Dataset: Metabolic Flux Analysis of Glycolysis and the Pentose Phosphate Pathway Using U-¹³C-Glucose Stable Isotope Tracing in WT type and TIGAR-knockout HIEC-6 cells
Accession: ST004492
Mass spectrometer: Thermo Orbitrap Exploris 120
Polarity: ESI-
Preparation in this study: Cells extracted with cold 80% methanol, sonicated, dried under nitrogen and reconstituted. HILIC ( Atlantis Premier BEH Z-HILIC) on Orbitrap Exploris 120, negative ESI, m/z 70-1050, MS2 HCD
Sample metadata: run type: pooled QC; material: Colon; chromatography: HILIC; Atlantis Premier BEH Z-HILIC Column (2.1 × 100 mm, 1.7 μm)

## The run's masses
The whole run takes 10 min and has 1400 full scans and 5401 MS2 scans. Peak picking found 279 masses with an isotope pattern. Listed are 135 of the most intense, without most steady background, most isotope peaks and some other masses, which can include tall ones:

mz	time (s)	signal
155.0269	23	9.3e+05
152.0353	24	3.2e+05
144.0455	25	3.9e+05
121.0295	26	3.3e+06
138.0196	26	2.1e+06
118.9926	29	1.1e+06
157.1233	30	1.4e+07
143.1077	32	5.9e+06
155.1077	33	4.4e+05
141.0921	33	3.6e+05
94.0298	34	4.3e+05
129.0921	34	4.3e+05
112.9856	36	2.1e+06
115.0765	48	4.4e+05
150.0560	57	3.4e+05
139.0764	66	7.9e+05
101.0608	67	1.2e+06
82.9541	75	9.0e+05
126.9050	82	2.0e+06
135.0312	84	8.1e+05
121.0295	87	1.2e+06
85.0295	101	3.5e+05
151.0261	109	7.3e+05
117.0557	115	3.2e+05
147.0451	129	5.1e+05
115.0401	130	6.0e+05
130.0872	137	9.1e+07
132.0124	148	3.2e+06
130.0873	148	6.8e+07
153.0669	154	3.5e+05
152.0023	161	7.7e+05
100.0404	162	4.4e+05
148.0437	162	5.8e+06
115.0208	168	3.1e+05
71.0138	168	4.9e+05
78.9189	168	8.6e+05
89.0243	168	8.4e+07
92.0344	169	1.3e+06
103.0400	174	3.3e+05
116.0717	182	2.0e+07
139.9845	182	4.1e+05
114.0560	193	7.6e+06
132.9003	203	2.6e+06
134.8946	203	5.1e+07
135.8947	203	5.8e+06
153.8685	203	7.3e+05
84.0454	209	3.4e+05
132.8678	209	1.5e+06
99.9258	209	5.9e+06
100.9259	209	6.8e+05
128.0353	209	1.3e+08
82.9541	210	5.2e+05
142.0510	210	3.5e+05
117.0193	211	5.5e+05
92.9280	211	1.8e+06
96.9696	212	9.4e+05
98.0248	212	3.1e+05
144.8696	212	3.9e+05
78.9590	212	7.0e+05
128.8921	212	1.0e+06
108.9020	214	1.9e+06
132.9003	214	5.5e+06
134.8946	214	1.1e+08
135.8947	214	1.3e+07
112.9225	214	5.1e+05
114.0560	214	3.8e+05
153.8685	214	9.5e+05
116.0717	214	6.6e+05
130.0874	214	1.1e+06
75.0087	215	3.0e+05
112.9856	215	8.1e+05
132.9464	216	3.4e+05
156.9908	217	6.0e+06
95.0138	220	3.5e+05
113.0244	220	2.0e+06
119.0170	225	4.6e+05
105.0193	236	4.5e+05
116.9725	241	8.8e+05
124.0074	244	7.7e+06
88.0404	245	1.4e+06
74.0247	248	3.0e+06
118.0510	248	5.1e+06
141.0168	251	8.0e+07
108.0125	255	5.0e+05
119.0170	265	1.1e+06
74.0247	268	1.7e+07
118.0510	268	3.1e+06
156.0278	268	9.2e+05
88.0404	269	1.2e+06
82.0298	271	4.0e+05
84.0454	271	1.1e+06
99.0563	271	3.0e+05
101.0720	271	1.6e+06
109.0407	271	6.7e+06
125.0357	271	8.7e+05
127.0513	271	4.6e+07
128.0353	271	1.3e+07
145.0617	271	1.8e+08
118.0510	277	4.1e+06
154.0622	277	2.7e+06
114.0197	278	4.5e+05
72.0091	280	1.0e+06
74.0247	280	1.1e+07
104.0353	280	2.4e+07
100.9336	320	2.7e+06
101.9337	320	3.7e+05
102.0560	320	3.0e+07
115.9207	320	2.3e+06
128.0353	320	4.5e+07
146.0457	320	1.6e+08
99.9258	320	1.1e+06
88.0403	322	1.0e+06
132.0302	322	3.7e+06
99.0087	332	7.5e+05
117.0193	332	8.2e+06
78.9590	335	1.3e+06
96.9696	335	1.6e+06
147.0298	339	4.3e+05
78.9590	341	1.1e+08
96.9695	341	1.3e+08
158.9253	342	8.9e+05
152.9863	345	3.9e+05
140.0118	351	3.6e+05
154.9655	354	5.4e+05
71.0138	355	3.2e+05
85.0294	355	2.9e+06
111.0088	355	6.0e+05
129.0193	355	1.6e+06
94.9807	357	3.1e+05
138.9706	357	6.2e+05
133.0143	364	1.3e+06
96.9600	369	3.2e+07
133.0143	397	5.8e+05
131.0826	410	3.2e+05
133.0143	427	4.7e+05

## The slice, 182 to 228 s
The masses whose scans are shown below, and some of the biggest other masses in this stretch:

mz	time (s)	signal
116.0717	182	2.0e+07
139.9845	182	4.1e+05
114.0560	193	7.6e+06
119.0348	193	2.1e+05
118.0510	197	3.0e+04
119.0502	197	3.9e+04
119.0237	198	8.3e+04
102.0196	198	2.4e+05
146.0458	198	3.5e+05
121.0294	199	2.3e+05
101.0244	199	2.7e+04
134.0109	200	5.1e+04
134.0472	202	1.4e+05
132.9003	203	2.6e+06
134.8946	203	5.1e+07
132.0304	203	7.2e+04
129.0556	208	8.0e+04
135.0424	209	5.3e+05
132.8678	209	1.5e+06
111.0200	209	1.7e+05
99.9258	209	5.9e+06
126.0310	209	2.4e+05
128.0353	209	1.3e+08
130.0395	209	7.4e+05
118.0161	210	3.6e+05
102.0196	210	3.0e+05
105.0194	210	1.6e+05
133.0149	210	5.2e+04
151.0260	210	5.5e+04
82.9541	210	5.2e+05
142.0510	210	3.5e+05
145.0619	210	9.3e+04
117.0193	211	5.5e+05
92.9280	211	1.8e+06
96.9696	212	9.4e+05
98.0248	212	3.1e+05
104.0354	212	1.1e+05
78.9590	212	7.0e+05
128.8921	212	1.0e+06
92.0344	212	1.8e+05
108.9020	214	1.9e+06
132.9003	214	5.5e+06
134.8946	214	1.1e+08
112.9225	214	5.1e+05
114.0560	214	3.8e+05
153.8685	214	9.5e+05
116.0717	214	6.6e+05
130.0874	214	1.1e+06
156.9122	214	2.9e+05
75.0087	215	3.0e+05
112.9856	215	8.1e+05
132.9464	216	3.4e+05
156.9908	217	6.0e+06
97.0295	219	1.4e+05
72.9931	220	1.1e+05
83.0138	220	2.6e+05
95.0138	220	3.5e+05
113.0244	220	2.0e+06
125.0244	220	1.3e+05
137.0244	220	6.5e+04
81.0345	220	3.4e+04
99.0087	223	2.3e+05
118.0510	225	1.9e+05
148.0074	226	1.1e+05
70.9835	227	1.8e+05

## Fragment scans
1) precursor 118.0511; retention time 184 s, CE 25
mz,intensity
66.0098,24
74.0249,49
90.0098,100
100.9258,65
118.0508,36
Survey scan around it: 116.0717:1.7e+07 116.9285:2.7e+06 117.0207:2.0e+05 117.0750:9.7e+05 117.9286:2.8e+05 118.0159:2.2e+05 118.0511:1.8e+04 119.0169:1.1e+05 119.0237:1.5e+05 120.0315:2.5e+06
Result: Composition C4H8NO3-; not identified further. The spectrum may be mixed.

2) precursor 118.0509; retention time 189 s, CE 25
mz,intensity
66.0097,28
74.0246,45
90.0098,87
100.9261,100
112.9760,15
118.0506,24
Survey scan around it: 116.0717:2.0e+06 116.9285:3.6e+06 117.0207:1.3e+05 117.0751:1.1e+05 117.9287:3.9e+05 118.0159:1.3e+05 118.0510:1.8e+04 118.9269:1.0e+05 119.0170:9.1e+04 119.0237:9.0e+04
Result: Composition C4H8NO3-; not identified further. The spectrum may be mixed.

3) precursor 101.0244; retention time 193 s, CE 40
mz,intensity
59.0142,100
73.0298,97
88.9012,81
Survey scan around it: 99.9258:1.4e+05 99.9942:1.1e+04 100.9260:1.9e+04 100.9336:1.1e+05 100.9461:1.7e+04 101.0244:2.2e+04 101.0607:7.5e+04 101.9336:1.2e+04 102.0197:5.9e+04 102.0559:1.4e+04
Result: Composition C4H5O3-; not identified further. Confidence 0.99.
Peak assignments:
- 59.0142 = C2H3O2-
- 73.0298 = C3H5O2-

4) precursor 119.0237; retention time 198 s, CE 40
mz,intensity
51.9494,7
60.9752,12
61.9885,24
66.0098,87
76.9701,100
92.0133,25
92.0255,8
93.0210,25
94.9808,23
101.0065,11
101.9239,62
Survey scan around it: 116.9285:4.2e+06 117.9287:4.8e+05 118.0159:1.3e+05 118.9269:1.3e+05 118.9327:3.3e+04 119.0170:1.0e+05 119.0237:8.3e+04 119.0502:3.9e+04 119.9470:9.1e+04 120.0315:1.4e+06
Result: No annotation. The spectrum may be mixed.

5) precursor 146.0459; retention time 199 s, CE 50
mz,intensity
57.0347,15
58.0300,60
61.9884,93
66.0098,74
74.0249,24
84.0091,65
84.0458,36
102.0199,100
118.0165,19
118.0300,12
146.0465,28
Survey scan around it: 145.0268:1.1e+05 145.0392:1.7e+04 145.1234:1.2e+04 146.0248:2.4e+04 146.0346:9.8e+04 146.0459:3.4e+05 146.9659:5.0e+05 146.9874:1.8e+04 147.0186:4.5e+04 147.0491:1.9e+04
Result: Composition C5H8NO4-; not identified further. Confidence 1.00.
Peak assignments:
- 57.0347 = C3H5O-
- 58.0300 = C2H4NO-
- 74.0249 = C2H4NO2-
- 84.0091 = C3H2NO2-
- 84.0458 = C4H6NO-
- 102.0199 = C3H4NO3-
- 146.0465 = precursor

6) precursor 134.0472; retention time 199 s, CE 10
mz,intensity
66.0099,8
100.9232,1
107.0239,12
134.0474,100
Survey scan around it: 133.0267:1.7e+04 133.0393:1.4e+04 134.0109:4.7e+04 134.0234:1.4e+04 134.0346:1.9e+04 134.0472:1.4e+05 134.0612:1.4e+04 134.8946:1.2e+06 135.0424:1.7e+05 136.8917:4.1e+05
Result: Composition C5H4N5-; not identified further. Confidence 0.99.

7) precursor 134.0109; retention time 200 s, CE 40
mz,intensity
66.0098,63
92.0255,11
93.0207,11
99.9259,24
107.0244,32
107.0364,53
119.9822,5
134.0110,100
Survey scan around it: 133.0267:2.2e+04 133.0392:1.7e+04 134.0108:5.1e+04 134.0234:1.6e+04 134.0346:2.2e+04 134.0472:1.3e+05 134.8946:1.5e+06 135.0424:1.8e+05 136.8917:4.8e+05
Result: No annotation. The spectrum may be mixed.

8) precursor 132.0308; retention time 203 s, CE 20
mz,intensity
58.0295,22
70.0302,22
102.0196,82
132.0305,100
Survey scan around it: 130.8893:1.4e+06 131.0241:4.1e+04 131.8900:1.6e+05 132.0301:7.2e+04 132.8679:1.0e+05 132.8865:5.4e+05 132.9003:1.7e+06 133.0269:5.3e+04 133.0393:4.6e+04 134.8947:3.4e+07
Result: C4H6NO4-; most likely C4H7NO4 as [M-H]-. No structure assigned. Confidence 1.00. Likely class: Carboxylic acids and derivatives.
Ranked candidates for C4H7NO4 [M-H]-:
- 3-amino-4-hydroxy-2-oxobutanoic acid, NC(CO)C(=O)C(=O)O, p=0.06
- 2-amino-2-formyl-3-hydroxypropanoic acid, NC(C=O)(CO)C(=O)O, p=0.05
- 2-formamido-3-hydroxypropanoic acid, O=CNC(CO)C(=O)O (in silico), p=0.03
- something else, p=0.86
Peak assignments:
- 58.0295 = C2H4NO-
- 70.0302 = C3H4NO-
- 102.0196 = C3H4NO3-
- 132.0305 = precursor

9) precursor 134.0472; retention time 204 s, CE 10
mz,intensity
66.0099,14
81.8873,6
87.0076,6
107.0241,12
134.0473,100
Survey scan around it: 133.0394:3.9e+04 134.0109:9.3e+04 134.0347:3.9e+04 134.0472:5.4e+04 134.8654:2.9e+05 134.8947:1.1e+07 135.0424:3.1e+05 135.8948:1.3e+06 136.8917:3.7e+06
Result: Composition C5H4N5-; not identified further. Confidence 0.99.

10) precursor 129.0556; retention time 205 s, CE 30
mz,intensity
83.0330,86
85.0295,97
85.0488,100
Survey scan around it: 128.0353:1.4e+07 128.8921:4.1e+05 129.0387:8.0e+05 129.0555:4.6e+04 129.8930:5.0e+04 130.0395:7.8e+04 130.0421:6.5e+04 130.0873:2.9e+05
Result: Composition C6H9O3-; not identified further. The spectrum may be mixed.

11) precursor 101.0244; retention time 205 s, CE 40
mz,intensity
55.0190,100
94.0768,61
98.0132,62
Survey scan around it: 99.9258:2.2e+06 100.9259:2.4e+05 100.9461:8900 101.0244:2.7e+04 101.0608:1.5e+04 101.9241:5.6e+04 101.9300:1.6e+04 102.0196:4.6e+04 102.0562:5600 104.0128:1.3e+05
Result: Composition C4H5O3-; not identified further. The spectrum may be mixed.

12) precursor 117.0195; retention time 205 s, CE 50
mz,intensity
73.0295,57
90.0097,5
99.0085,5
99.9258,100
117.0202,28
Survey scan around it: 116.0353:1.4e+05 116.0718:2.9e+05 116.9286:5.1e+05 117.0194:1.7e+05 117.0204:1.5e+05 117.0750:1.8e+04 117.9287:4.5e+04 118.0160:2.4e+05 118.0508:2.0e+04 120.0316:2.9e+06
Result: Composition C4H5O4-; not identified further. The spectrum may be mixed.

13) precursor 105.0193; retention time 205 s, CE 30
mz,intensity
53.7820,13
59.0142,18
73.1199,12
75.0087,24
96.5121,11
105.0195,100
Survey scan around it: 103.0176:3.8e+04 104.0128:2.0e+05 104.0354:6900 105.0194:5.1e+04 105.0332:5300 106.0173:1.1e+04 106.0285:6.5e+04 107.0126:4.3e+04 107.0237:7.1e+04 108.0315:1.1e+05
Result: Composition C3H5O4-; not identified further. Confidence 0.99. Likely class: Organooxygen compounds.
Peak assignments:
- 59.0142 = C2H3O2-
- 75.0087 = C2H3O3-
- 105.0195 = precursor

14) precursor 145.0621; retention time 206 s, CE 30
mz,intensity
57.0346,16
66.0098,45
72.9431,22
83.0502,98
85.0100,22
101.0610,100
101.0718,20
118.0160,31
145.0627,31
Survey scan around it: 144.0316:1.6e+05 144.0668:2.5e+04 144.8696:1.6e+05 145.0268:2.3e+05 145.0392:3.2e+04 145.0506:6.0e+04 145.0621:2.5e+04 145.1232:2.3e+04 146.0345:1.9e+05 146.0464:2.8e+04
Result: C5H9N2O3-; most likely C5H10N2O3 as [M-H]-. No structure assigned. The spectrum may be mixed.

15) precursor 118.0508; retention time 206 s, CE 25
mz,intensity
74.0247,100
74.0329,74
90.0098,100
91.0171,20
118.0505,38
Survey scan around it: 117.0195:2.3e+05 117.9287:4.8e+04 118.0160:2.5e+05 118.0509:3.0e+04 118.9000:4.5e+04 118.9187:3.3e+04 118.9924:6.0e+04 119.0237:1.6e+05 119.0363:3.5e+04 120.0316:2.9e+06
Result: Composition C4H8NO3-; not identified further. The spectrum may be mixed.

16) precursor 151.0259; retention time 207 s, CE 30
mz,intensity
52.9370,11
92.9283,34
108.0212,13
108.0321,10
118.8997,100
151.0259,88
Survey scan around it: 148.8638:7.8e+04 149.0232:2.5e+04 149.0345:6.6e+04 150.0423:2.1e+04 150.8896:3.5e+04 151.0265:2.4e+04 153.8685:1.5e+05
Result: Composition C5H3N4O2-; not identified further. The spectrum may be mixed.

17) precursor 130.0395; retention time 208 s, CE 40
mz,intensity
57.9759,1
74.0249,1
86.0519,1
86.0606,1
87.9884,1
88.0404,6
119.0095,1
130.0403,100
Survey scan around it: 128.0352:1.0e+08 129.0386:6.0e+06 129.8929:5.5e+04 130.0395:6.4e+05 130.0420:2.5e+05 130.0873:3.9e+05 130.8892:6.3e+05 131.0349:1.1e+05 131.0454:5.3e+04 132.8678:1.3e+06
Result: Small ions: 88.0404 C3H6NO2-, 74.0249 C2H4NO2-. The spectrum may be mixed.

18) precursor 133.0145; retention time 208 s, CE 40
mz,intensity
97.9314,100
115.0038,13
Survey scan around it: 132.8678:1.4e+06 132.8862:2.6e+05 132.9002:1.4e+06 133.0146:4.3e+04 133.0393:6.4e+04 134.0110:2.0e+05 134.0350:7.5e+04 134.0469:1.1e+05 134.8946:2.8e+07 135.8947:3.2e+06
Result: Best ion formula, uncertain: C4H5O5-. This scan alone may not settle the call. The spectrum may be mixed.

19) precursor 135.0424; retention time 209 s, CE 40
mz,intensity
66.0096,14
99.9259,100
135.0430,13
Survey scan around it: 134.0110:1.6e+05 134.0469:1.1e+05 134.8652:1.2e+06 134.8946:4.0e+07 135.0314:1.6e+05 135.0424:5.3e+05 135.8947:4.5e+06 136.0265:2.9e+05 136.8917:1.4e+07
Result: Composition C4H3N6-; not identified further. This scan alone may not settle the call. The spectrum may be mixed.

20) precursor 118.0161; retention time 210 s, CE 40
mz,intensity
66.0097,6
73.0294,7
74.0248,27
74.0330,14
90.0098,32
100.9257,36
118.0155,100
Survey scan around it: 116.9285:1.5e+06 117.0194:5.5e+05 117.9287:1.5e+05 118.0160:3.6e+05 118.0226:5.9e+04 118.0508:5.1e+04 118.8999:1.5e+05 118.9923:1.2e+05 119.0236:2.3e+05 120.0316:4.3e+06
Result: Best ion formula, uncertain: C4N5-.

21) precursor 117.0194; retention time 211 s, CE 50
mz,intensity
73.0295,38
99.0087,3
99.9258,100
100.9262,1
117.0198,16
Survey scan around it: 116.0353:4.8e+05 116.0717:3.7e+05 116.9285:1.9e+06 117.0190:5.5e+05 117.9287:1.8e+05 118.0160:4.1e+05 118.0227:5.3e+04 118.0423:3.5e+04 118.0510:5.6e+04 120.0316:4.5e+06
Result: Composition C4H5O4-; not identified further. The spectrum may be mixed.

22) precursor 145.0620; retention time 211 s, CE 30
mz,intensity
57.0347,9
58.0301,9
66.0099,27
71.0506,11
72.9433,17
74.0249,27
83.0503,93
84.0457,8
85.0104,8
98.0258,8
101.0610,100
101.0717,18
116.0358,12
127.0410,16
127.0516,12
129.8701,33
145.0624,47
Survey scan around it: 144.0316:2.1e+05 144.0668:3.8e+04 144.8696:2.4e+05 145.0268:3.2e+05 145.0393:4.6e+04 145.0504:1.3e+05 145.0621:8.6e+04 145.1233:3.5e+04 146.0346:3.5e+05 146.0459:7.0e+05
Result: C5H9N2O3-; most likely C5H10N2O3 as [M-H]-. No structure assigned. The spectrum may be mixed.

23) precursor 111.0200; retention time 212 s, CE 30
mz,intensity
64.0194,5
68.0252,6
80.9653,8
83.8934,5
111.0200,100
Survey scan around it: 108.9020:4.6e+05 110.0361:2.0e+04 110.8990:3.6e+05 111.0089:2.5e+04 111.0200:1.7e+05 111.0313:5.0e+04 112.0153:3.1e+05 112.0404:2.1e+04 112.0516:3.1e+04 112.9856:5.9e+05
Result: C4H3N2O2-; most likely C4H4N2O2 as [M-H]-. No structure assigned. The spectrum may be mixed.

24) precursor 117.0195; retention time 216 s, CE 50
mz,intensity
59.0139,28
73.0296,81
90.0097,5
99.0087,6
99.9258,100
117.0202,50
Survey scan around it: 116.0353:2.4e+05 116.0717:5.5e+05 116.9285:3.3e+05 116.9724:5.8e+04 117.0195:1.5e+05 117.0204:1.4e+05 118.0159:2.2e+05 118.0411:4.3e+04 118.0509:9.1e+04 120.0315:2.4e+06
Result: Composition C4H5O4-; not identified further. Confidence 1.00. The spectrum may be mixed.
Peak assignments:
- 59.0139 = C2H3O2-
- 73.0296 = C3H5O2-
- 99.0087 = C4H3O3-
- 117.0202 = precursor

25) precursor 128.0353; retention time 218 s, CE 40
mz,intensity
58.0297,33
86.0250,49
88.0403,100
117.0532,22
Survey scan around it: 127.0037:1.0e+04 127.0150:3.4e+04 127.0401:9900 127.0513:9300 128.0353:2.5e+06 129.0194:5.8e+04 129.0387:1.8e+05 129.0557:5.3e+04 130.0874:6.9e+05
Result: Composition C5H6NO3-; not identified further. Confidence 0.98.
Peak assignments:
- 58.0297 = C2H4NO-
- 86.0250 = C3H4NO2-

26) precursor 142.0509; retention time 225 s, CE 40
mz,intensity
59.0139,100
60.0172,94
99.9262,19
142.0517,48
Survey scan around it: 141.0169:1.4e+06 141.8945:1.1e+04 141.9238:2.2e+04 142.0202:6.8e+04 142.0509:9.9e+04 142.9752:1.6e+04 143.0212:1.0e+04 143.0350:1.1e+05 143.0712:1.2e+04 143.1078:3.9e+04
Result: C6H8NO3-; most likely C6H9NO3 as [M-H]-. No structure assigned. The spectrum may be mixed.

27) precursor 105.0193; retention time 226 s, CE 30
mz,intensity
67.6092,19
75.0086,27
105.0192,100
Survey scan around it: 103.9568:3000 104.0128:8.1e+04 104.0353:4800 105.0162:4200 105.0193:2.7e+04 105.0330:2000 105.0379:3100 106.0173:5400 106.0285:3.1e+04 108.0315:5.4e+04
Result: Composition C3H5O4-; not identified further. This scan alone may not settle the call. Confidence 0.98.
Peak assignments:
- 75.0086 = C2H3O3-
- 105.0192 = precursor

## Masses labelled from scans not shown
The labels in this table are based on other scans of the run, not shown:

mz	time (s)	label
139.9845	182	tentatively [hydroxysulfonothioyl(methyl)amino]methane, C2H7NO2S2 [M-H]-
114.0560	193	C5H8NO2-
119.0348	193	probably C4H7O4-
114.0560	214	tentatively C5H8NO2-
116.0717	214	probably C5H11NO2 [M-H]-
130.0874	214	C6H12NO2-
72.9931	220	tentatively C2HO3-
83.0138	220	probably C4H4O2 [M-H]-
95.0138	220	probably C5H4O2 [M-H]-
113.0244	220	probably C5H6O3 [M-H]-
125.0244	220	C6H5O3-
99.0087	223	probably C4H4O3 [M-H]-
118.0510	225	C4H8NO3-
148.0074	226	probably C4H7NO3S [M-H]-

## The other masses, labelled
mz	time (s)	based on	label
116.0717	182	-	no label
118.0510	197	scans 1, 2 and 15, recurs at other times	probably C4H8NO3- (the spectrum may be mixed) (perhaps background, or a peak's tail)
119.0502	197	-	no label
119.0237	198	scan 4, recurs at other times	no label (perhaps background, or a peak's tail)
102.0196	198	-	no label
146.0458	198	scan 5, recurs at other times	C5H8NO4- (perhaps background, or a peak's tail)
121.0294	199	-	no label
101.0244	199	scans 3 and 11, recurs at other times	C4H5O3- (perhaps background, or a peak's tail)
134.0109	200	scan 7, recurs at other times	no label (perhaps background, or a peak's tail)
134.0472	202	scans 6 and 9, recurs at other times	C5H4N5- (perhaps background, or a peak's tail)
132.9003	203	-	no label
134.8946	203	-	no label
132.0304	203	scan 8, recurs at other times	probably C4H7NO4 [M-H]- (perhaps background, or a peak's tail)
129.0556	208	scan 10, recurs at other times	probably C6H9O3- (the spectrum may be mixed) (perhaps background, or a peak's tail)
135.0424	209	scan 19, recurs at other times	probably C4H3N6- (the spectrum may be mixed) (perhaps background, or a peak's tail)
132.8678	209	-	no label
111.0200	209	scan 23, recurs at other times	probably C4H4N2O2 [M-H]- (the spectrum may be mixed) (perhaps background, or a peak's tail)
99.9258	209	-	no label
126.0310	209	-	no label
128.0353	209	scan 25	C5H6NO3-
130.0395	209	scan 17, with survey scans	probably an isotope peak of 128.0353
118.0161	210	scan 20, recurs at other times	tentatively C4N5- (perhaps background, or a peak's tail)
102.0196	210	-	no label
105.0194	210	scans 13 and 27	C3H5O4-
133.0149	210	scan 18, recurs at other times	tentatively C4H5O5- (the spectrum may be mixed) (perhaps background, or a peak's tail)
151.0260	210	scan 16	probably C5H3N4O2- (the spectrum may be mixed)
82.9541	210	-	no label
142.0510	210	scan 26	probably C6H9NO3 [M-H]- (the spectrum may be mixed)
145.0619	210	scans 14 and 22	probably C5H10N2O3 [M-H]- (the spectrum may be mixed)
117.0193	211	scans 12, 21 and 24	probably C4H5O4- (the spectrum may be mixed)
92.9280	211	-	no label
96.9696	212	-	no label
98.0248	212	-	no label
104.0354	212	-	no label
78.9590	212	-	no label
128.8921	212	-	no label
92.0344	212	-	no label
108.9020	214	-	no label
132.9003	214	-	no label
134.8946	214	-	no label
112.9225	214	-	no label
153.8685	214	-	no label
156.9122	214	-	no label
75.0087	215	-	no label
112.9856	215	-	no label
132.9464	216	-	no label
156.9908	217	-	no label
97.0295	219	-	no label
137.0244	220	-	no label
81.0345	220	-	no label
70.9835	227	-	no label